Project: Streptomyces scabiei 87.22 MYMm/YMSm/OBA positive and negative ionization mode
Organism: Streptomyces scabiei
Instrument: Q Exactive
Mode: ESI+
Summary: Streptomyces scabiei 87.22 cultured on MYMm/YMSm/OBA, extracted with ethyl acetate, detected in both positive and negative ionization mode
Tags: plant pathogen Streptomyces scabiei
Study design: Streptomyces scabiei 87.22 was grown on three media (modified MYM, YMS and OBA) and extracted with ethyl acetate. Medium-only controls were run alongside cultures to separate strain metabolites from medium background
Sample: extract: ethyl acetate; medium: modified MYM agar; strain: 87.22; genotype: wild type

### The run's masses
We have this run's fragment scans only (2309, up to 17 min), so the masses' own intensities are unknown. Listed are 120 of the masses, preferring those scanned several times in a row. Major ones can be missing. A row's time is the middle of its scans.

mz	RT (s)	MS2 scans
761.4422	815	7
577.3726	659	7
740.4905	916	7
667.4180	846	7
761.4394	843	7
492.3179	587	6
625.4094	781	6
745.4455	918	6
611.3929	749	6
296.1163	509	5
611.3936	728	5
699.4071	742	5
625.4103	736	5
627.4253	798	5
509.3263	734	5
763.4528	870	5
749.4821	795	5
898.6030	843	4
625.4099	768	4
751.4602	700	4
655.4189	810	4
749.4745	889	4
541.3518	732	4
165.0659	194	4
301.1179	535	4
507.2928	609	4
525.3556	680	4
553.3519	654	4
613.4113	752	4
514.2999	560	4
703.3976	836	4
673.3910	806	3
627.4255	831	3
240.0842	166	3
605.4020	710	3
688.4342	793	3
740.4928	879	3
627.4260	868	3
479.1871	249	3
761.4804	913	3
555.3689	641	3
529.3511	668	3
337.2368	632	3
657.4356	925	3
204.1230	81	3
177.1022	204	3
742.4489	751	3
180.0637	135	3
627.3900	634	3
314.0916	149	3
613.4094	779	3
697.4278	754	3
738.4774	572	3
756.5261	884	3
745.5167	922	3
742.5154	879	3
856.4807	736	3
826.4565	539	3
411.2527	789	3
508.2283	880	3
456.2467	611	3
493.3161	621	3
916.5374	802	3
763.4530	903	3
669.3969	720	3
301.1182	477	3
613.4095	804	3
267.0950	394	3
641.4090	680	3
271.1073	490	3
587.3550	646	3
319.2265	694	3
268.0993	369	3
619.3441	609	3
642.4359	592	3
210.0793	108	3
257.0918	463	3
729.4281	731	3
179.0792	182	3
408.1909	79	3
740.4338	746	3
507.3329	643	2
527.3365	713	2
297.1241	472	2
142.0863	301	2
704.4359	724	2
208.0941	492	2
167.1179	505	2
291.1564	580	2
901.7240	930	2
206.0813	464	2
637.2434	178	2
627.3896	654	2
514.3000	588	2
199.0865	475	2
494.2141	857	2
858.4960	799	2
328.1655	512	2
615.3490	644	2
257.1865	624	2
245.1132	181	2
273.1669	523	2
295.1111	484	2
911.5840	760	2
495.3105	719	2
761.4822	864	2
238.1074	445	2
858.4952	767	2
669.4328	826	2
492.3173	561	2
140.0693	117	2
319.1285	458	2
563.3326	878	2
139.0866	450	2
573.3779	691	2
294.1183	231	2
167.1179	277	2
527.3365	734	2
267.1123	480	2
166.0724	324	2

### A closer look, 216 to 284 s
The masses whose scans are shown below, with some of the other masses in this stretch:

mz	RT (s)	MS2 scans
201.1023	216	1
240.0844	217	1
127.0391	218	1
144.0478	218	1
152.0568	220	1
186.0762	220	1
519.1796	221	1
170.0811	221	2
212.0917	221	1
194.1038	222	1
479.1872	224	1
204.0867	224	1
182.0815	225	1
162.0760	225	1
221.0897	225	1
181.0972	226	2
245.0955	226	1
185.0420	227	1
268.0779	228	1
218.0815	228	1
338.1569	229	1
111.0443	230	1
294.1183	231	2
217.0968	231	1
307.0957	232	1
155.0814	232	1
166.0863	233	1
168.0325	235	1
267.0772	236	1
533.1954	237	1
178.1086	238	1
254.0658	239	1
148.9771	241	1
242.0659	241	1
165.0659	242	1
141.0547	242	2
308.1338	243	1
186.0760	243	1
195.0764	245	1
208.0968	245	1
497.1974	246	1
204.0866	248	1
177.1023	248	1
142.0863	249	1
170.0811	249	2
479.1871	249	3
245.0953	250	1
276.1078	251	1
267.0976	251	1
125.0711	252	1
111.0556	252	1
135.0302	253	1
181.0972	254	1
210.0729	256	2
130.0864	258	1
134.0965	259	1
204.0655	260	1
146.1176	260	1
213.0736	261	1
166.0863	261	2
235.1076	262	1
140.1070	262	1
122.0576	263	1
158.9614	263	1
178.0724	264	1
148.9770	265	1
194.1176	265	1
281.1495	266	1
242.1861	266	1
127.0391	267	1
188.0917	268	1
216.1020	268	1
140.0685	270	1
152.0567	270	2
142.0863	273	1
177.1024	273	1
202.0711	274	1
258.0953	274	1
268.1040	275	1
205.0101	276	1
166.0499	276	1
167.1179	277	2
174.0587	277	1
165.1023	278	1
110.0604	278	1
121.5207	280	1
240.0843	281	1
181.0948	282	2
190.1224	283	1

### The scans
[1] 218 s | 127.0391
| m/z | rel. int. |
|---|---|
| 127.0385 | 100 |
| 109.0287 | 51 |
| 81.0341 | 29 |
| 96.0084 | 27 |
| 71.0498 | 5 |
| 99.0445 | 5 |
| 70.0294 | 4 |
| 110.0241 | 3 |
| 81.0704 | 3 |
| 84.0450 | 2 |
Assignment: Fragments: 109.0287 C6H5O2+, 81.0341 C5H5O+. Composition C6H7O3+; not identified further. Confidence 1.00.

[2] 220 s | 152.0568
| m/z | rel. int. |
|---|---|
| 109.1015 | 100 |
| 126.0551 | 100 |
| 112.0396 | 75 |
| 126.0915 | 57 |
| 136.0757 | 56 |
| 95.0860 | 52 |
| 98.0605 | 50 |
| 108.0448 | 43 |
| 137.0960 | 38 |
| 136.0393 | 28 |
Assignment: Composition C5H6N5O+; not identified further. A better scan would help confirm this. Some main peaks are unassigned, so the spectrum may be mixed.

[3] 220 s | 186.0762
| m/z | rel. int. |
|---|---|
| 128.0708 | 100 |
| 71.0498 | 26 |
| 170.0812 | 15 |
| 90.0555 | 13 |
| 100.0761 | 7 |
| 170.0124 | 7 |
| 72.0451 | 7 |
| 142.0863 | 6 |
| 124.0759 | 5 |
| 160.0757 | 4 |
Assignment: Assigned product ions: 128.0708 C6H10NO2+, 90.0555 C3H8NO2+, 71.0498 C4H7O+. Composition C8H12NO4+; not identified further. Confidence 1.00.

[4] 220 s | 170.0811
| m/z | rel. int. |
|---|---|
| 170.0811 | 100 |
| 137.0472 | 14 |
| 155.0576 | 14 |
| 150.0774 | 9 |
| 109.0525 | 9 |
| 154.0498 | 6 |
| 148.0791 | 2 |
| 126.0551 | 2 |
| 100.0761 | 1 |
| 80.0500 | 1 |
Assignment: Fragments: 154.0498 C7H8NO3+, 126.0551 C6H8NO2+, 100.0761 C5H10NO+. Likely formula C8H11NO3 ([M+H]+, ion C8H12NO3+). Confidence 0.87.

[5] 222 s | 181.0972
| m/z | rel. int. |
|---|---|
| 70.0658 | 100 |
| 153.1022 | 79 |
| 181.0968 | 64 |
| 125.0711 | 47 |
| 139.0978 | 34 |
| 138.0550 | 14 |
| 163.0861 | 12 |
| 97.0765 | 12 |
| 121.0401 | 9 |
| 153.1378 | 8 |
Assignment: Peaks explained: 153.1022 C8H13N2O+, 125.0711 C6H9N2O+, 70.0658 C4H8N+. Composition C9H13N2O2+; not identified further. Confidence 0.96.

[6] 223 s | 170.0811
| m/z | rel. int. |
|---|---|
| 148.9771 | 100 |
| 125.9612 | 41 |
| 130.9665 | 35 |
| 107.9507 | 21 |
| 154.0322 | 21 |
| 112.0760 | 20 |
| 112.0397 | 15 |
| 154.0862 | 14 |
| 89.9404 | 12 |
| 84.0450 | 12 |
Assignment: Fragments: 112.0760 C6H10NO+, 112.0397 C5H6NO2+, 84.0450 C4H6NO+. Best ion formula, uncertain: C8H12NO3+. Some main peaks are unassigned, so the spectrum may be mixed.

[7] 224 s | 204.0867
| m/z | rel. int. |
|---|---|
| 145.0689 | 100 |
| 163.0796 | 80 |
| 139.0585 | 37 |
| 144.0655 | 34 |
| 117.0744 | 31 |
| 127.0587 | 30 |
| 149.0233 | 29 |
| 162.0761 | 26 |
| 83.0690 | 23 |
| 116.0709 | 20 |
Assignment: Neutral losses: C2H2O to 162.0761, C2H4O2 to 144.0655. Composition C8H14NO5+; not identified further. A better scan would help confirm this. Some main peaks are unassigned, so the spectrum may be mixed.

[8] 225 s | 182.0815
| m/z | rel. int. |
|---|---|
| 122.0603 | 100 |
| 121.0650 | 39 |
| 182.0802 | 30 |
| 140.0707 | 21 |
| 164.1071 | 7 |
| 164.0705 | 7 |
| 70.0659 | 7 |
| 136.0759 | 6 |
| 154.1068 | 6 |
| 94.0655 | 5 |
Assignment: Fragments: 164.0705 C9H10NO2+, 140.0707 C7H10NO2+, 136.0759 C8H10NO+, 122.0603 C7H8NO+, 121.0650 C8H9O+, 70.0659 C4H8N+. Likely formula C9H11NO3 ([M+H]+, ion C9H12NO3+). Confidence 0.85.

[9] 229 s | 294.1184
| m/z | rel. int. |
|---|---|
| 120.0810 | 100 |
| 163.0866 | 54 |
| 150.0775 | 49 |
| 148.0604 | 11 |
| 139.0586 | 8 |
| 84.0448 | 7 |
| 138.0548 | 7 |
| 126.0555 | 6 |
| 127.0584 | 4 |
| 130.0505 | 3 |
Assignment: Neutral losses: C6H10O4 to 148.0604. Likely N-Acetylmuramic Acid, CC(=O)NC1C(O)OC(CO)C(O)C1OC(C)C(=O)O or a close isomer (C11H19NO8, [M+H]+). A better scan would help confirm this. Confidence 0.84.
Ranked candidates for C11H19NO8 [M+H]+: N-Acetylmuramic Acid, CC(=O)NC1C(O)OC(CO)C(O)C1OC(C)C(=O)O: 0.57; none of these: 0.43

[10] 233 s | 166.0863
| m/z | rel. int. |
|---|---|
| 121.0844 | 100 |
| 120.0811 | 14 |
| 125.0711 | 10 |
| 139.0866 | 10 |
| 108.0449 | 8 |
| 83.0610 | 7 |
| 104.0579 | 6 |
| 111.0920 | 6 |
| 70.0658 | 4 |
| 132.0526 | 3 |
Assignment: Neutral losses: CH2O2 to 120.0811. Fragment formulas: 120.0811 C8H10N+, 108.0449 C6H6NO+. Likely formula C9H11NO2 ([M+H]+, ion C9H12NO2+). Some main peaks are unassigned, so the spectrum may be mixed.

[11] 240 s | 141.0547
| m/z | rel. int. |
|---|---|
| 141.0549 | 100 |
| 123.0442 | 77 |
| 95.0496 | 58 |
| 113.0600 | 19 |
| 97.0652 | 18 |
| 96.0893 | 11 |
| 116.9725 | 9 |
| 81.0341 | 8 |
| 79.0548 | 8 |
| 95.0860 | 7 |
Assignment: Assigned product ions: 123.0442 C7H7O2+, 95.0496 C6H7O+. Likely formula C7H8O3 ([M+H]+, ion C7H9O3+). Confidence 0.96.

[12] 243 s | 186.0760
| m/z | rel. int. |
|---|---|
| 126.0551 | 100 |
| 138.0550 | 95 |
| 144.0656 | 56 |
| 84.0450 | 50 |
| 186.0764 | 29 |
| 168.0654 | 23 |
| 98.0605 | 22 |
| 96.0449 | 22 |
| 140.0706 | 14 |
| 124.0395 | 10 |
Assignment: Fragment formulas: 168.0654 C8H10NO3+, 144.0656 C6H10NO3+, 138.0550 C7H8NO2+, 126.0551 C6H8NO2+, 98.0605 C5H8NO+, 84.0450 C4H6NO+. Composition C8H12NO4+; not identified further. Confidence 1.00.

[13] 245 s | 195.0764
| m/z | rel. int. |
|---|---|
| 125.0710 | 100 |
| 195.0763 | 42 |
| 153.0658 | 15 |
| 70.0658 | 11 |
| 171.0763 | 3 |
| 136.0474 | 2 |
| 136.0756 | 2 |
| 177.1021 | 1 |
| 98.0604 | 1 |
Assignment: Peaks explained: 153.0658 C7H9N2O2+, 125.0710 C6H9N2O+, 70.0658 C4H8N+. Composition C9H11N2O3+; not identified further. Confidence 1.00.

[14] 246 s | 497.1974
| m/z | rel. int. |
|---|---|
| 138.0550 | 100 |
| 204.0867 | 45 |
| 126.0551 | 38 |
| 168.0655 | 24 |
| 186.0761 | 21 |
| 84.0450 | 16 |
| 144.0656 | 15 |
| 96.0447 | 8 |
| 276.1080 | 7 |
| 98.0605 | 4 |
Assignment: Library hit: (NAG)(NAM)-None; C19H32N2O13; [M+H]+; CC(=O)NC1C(OC2C(CO)OC(O)C(NC(C)=O)C2OC(C)C(=O)O)OC(CO)C(O)C1O.

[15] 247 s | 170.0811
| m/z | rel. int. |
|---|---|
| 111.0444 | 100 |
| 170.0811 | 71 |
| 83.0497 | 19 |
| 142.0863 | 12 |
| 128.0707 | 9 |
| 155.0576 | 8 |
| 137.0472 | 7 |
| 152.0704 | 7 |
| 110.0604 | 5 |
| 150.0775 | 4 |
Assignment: Peaks explained: 152.0704 C8H10NO2+, 142.0863 C7H12NO2+, 128.0707 C6H10NO2+, 111.0444 C6H7O2+, 110.0604 C6H8NO+, 83.0497 C5H7O+. Composition C8H12NO3+; not identified further. Confidence 1.00.

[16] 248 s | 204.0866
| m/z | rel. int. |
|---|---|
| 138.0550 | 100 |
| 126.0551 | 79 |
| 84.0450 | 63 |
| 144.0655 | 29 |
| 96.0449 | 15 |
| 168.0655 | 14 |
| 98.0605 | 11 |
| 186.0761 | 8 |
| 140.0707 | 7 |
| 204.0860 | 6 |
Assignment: Assigned product ions: 168.0655 C8H10NO3+, 144.0655 C6H10NO3+, 138.0550 C7H8NO2+, 126.0551 C6H8NO2+, 96.0449 C5H6NO+, 84.0450 C4H6NO+. Composition C8H14NO5+; not identified further. Confidence 1.00. Class: Organooxygen compounds. Possibly formed in the source.

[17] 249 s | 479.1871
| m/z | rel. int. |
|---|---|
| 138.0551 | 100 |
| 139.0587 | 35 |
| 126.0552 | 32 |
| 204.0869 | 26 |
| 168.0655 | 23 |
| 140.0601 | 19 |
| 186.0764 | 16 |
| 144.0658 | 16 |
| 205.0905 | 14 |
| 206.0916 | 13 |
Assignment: Assigned product ions: 204.0869 C8H14NO5+, 186.0764 C8H12NO4+, 168.0655 C8H10NO3+, 144.0658 C6H10NO3+, 138.0551 C7H8NO2+, 126.0552 C6H8NO2+. Likely (NAG)(NAM)-None, CC(=O)NC1C(OC2C(CO)OC(O)C(NC(C)=O)C2OC(C)C(=O)O)OC(CO)C(O)C1O or a close isomer (C19H32N2O13, [M+H-H2O]+). Confidence 0.78.
Ranked candidates: (NAG)(NAM)-None, CC(=O)NC1C(OC2C(CO)OC(O)C(NC(C)=O)C2OC(C)C(=O)O)OC(CO)C(O)C1O as [M+H-H2O]+: 0.11; (NAG)(anNAM)-None, CC(=O)NC1C(OC2C3COC(O3)C(NC(C)=O)C2OC(C)C(=O)O)OC(CO)C(O)C1O as [M+H]+: 0.04; none of these: 0.85

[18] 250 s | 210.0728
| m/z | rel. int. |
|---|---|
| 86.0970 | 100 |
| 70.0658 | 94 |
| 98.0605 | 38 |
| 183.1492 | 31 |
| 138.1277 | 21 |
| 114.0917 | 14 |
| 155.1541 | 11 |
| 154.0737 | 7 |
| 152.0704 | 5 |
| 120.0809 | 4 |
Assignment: Fragments with one fitting formula: 114.0917 C6H12NO+, 98.0605 C5H8NO+, 86.0970 C5H12N+. Often a marker: 86.0970 (leucine or isoleucine immonium); isomers are possible.

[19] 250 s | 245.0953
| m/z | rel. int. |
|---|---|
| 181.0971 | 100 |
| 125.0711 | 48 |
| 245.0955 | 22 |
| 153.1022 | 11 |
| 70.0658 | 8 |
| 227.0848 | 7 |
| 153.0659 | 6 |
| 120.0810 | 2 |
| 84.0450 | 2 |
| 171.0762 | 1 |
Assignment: [M+H]+ of C10H16N2O3S; a weak lead is Cyclo(L-Pro-OMet), C[S+]([O-])CCC1NC(=O)C2CCCN2C1=O or something close to it. Confidence 0.65.

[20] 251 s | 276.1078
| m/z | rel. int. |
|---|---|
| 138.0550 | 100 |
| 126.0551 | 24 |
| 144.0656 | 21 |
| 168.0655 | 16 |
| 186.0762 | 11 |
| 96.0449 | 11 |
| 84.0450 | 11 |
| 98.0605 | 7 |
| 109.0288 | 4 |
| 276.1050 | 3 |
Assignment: Neutral losses: C5H8O4 to 144.0656, C6H12O6 to 96.0449. Fragments: 144.0656 C6H10NO3+, 138.0550 C7H8NO2+, 126.0551 C6H8NO2+. Likely N-Acetylmuramic Acid, CC(=O)NC1C(O)OC(CO)C(O)C1OC(C)C(=O)O or a close isomer (C11H19NO8, [M+H-H2O]+). Confidence 0.82. Class: Organooxygen compounds.
Ranked candidates: N-Acetylmuramic Acid, CC(=O)NC1C(O)OC(CO)C(O)C1OC(C)C(=O)O as [M+H-H2O]+: 0.40; CC(O)=NC1C2OCC(O2)C(O)C1OC(C)C(=O)O as [M+H]+: 0.13; none of these: 0.47

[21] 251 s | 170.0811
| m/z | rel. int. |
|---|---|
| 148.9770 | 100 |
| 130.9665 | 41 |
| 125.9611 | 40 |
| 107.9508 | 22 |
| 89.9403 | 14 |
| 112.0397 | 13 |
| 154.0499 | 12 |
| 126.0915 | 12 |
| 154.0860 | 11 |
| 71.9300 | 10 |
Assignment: Neutral losses: CO2 to 126.0915. Assigned ions: 154.0499 C7H8NO3+, 126.0915 C7H12NO+, 112.0397 C5H6NO2+. Best ion formula, uncertain: C8H12NO3+. Some main peaks are unassigned, so the spectrum may be mixed.

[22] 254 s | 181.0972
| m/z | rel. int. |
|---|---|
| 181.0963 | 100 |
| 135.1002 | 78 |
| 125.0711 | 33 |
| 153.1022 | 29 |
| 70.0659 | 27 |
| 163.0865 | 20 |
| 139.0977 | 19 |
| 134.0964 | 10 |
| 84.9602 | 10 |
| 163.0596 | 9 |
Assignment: Neutral losses: H2O to 163.0865, CO to 153.1022. Peaks explained: 153.1022 C8H13N2O+, 125.0711 C6H9N2O+, 70.0659 C4H8N+. Best ion formula, uncertain: C9H13N2O2+.

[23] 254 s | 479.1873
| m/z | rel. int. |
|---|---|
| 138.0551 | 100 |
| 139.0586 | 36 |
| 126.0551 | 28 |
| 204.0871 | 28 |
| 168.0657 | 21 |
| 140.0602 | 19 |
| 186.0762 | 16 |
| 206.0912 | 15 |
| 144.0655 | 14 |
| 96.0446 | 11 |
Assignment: Peaks explained: 138.0551 C7H8NO2+, 126.0551 C6H8NO2+. Likely (NAG)(NAM)-None, CC(=O)NC1C(OC2C(CO)OC(O)C(NC(C)=O)C2OC(C)C(=O)O)OC(CO)C(O)C1O or a close isomer (C19H32N2O13, [M+H-H2O]+). Confidence 0.78. Class: Organooxygen compounds.
Ranked candidates: (NAG)(NAM)-None, CC(=O)NC1C(OC2C(CO)OC(O)C(NC(C)=O)C2OC(C)C(=O)O)OC(CO)C(O)C1O as [M+H-H2O]+: 0.11; (NAG)(anNAM)-None, CC(=O)NC1C(OC2C3COC(O3)C(NC(C)=O)C2OC(C)C(=O)O)OC(CO)C(O)C1O as [M+H]+: 0.04; none of these: 0.85

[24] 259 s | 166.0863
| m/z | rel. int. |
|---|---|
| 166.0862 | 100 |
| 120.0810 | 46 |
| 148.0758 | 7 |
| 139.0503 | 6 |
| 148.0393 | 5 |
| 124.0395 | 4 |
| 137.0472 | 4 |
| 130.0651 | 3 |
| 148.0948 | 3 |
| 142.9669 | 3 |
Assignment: Fragment formulas: 148.0758 C9H10NO+, 130.0651 C9H8N+, 124.0395 C6H6NO2+, 120.0810 C8H10N+. Composition C9H12NO2+; not identified further. Confidence 1.00.

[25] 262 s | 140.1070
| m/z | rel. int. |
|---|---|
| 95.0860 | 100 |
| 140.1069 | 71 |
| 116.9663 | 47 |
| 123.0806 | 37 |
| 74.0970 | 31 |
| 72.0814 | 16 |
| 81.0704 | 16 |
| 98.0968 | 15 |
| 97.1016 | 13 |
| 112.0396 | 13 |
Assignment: Neutral losses: NH3 to 123.0806, C2H2O to 98.0968, HNCO to 97.1016, CH3NO to 95.0860. Fragment formulas: 123.0806 C8H11O+, 98.0968 C6H12N+, 95.0860 C7H11+, 81.0704 C6H9+, 74.0970 C4H12N+, 72.0814 C4H10N+. Likely formula C8H13NO ([M+H]+, ion C8H14NO+). Confidence 0.86.

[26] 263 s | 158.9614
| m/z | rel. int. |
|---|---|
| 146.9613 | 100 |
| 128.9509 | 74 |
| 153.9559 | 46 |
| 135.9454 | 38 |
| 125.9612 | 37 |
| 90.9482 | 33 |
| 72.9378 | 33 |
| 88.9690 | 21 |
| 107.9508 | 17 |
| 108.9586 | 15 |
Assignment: Reads as salt cluster ion. Confidence 0.80.

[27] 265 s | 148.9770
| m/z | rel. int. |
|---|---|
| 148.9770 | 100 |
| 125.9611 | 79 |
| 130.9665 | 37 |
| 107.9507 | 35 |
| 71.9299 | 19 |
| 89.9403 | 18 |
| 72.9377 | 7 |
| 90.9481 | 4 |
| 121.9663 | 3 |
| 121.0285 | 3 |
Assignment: Reads as inorganic or metal-containing ion. Confidence 0.80.

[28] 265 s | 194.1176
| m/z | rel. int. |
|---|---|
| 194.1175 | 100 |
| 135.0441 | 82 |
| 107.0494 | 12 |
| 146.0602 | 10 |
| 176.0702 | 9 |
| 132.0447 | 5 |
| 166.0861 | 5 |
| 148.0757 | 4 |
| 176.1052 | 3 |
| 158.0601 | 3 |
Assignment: Assigned product ions: 146.0602 C9H8NO+, 135.0441 C8H7O2+, 132.0447 C8H6NO+, 107.0494 C7H7O+. Composition C11H16NO2+; not identified further. Confidence 1.00.
Ranked candidates: isoproterenol, CC(C)NCC(O)c1ccc(O)c(O)c1 as [M+H-H2O]+: 0.14; 2-phenyl-2-(propan-2-ylamino)acetic acid, CC(C)NC(C(=O)O)c1ccccc1 as [M+H]+: 0.06; (4-carboxyphenyl)methyl-trimethylazanium, C[N+](C)(C)Cc1ccc(C(=O)O)cc1 as [M]+: 0.05; 2-phenyl-2-(propylamino)acetic acid, CCCNC(C(=O)O)c1ccccc1 as [M+H]+: 0.04; none of these: 0.71

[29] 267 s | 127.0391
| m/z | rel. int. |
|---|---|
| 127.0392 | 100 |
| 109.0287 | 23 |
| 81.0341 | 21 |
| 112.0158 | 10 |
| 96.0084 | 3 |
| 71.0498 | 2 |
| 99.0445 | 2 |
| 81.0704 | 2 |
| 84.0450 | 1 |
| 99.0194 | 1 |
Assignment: Peaks explained: 109.0287 C6H5O2+, 99.0445 C5H7O2+, 81.0341 C5H5O+, 71.0498 C4H7O+. Composition C6H7O3+; not identified further. Confidence 1.00.

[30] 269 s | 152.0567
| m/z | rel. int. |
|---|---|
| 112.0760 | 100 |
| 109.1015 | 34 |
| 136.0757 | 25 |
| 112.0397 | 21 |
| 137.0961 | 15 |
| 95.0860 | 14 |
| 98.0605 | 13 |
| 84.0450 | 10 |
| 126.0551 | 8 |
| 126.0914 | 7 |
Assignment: Best ion formula, uncertain: C5H6N5O+. A better scan would help confirm this. Some main peaks are unassigned, so the spectrum may be mixed.

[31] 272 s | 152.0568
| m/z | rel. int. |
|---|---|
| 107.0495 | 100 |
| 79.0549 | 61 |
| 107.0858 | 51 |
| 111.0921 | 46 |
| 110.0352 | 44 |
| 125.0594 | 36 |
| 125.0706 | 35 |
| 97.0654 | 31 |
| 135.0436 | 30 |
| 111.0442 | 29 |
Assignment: Best ion formula, uncertain: C5H6N5O+. Possibly formed in the source. Some main peaks are unassigned, so the spectrum may be mixed.

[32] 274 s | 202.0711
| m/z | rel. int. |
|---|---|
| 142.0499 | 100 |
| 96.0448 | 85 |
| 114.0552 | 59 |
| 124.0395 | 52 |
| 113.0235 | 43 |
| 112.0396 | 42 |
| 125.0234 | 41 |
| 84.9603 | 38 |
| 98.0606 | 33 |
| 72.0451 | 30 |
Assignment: Fragment formulas: 142.0499 C6H8NO3+, 96.0448 C5H6NO+. Composition C8H12NO5+; not identified further. Confidence 1.00.
Ranked candidates: CC(=O)NC1C(=O)OC(CO)C(O)C1O as [M+H-H2O]+: 0.22; CC(=O)NC1=CC(O)C(CO)OC1=O as [M+H]+: 0.12; CC(=O)NC1C2OCC(O2)C2OC12O as [M+H]+: 0.05; none of these: 0.61

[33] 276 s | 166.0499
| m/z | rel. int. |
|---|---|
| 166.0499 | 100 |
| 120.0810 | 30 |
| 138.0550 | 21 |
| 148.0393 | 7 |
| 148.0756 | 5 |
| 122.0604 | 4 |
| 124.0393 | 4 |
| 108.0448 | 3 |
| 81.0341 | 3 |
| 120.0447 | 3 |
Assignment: Neutral losses: H2O to 148.0393, CO to 138.0550, C2H2O to 124.0393, CO2 to 122.0604. Assigned product ions: 148.0393 C8H6NO2+, 138.0550 C7H8NO2+, 122.0604 C7H8NO+. Likely formula C8H7NO3 ([M+H]+, ion C8H8NO3+). Confidence 0.71.

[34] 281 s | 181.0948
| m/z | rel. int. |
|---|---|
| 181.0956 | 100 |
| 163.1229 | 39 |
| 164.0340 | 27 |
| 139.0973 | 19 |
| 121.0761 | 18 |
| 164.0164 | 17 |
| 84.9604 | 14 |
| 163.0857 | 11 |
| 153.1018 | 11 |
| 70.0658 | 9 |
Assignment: Not annotated.

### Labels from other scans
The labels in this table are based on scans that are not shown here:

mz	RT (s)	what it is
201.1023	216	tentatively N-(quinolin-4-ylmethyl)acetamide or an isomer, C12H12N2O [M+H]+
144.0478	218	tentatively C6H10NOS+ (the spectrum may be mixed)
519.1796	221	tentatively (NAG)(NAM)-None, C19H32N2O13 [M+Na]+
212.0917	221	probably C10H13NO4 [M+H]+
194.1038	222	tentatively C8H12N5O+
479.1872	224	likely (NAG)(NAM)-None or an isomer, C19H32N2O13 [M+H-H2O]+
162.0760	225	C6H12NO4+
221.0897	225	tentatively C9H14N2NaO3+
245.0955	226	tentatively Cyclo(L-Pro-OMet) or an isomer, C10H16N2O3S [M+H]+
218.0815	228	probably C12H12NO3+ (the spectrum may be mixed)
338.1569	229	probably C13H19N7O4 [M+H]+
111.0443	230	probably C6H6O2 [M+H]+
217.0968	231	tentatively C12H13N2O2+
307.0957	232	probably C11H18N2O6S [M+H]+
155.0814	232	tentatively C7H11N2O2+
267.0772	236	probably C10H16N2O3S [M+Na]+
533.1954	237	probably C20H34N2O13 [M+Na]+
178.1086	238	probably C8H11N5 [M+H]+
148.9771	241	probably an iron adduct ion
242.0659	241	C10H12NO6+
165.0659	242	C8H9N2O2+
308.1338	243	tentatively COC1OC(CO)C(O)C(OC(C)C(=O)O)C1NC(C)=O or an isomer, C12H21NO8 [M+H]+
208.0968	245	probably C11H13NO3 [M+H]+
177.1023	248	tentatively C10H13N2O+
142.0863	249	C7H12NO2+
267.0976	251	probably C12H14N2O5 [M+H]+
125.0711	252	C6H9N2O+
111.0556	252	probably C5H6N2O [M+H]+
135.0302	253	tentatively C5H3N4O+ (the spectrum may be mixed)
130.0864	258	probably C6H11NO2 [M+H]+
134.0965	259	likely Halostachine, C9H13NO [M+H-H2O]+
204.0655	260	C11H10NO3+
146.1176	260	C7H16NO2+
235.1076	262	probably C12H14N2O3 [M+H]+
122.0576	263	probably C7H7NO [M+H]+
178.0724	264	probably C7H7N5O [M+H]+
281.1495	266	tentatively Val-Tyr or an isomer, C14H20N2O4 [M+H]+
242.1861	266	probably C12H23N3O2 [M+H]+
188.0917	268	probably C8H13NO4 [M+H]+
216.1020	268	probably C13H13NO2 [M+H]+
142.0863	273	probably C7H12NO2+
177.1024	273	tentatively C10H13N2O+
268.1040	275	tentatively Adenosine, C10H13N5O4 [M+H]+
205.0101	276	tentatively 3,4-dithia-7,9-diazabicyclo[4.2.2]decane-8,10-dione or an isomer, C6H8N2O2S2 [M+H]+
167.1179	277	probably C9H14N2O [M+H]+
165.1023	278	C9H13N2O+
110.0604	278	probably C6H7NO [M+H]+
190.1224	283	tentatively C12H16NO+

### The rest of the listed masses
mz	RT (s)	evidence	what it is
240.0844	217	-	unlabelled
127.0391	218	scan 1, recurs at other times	C6H7O3+ (perhaps background, or a peak's tail)
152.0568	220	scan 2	probably C5H6N5O+ (the spectrum may be mixed)
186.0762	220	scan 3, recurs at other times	C8H12NO4+ (perhaps background, or a peak's tail)
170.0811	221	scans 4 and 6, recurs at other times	probably C8H11NO3 [M+H]+ (perhaps background, or a peak's tail)
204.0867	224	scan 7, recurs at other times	probably C8H14NO5+ (the spectrum may be mixed) (perhaps background, or a peak's tail)
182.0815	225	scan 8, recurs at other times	probably C9H11NO3 [M+H]+ (perhaps background, or a peak's tail)
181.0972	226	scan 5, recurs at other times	C9H13N2O2+ (perhaps background, or a peak's tail)
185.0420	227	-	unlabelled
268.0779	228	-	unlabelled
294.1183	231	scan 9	likely N-Acetylmuramic Acid or an isomer, C11H19NO8 [M+H]+
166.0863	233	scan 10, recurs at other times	probably C9H11NO2 [M+H]+ (the spectrum may be mixed) (perhaps background, or a peak's tail)
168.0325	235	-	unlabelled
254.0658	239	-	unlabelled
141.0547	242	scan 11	probably C7H8O3 [M+H]+
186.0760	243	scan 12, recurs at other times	C8H12NO4+ (perhaps background, or a peak's tail)
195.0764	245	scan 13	C9H11N2O3+
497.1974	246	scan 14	putatively (NAG)(NAM)-None, C19H32N2O13 [M+H]+
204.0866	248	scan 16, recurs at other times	C8H14NO5+ (perhaps background, or a peak's tail)
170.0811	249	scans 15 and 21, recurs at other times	C8H12NO3+ (perhaps background, or a peak's tail)
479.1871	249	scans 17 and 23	likely (NAG)(NAM)-None or an isomer, C19H32N2O13 [M+H-H2O]+
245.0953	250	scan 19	tentatively Cyclo(L-Pro-OMet) or an isomer, C10H16N2O3S [M+H]+
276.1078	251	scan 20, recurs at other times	likely N-Acetylmuramic Acid or an isomer, C11H19NO8 [M+H-H2O]+ (perhaps background, or a peak's tail)
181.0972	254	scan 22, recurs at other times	tentatively C9H13N2O2+ (perhaps background, or a peak's tail)
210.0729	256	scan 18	unlabelled
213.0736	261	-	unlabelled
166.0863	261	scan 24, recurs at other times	C9H12NO2+ (perhaps background, or a peak's tail)
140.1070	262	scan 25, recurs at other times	probably C8H13NO [M+H]+ (perhaps background, or a peak's tail)
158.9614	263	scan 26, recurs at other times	probably a salt cluster ion (perhaps background, or a peak's tail)
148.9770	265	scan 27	probably an inorganic or metal-containing ion
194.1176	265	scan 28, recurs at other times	C11H16NO2+ (perhaps background, or a peak's tail)
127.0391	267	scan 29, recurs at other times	C6H7O3+ (perhaps background, or a peak's tail)
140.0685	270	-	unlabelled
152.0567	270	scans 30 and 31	tentatively C5H6N5O+ (the spectrum may be mixed)
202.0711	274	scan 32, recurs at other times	C8H12NO5+ (perhaps background, or a peak's tail)
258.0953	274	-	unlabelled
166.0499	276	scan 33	probably C8H7NO3 [M+H]+
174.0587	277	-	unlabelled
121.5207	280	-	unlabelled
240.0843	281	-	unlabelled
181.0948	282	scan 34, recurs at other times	unlabelled (perhaps background, or a peak's tail)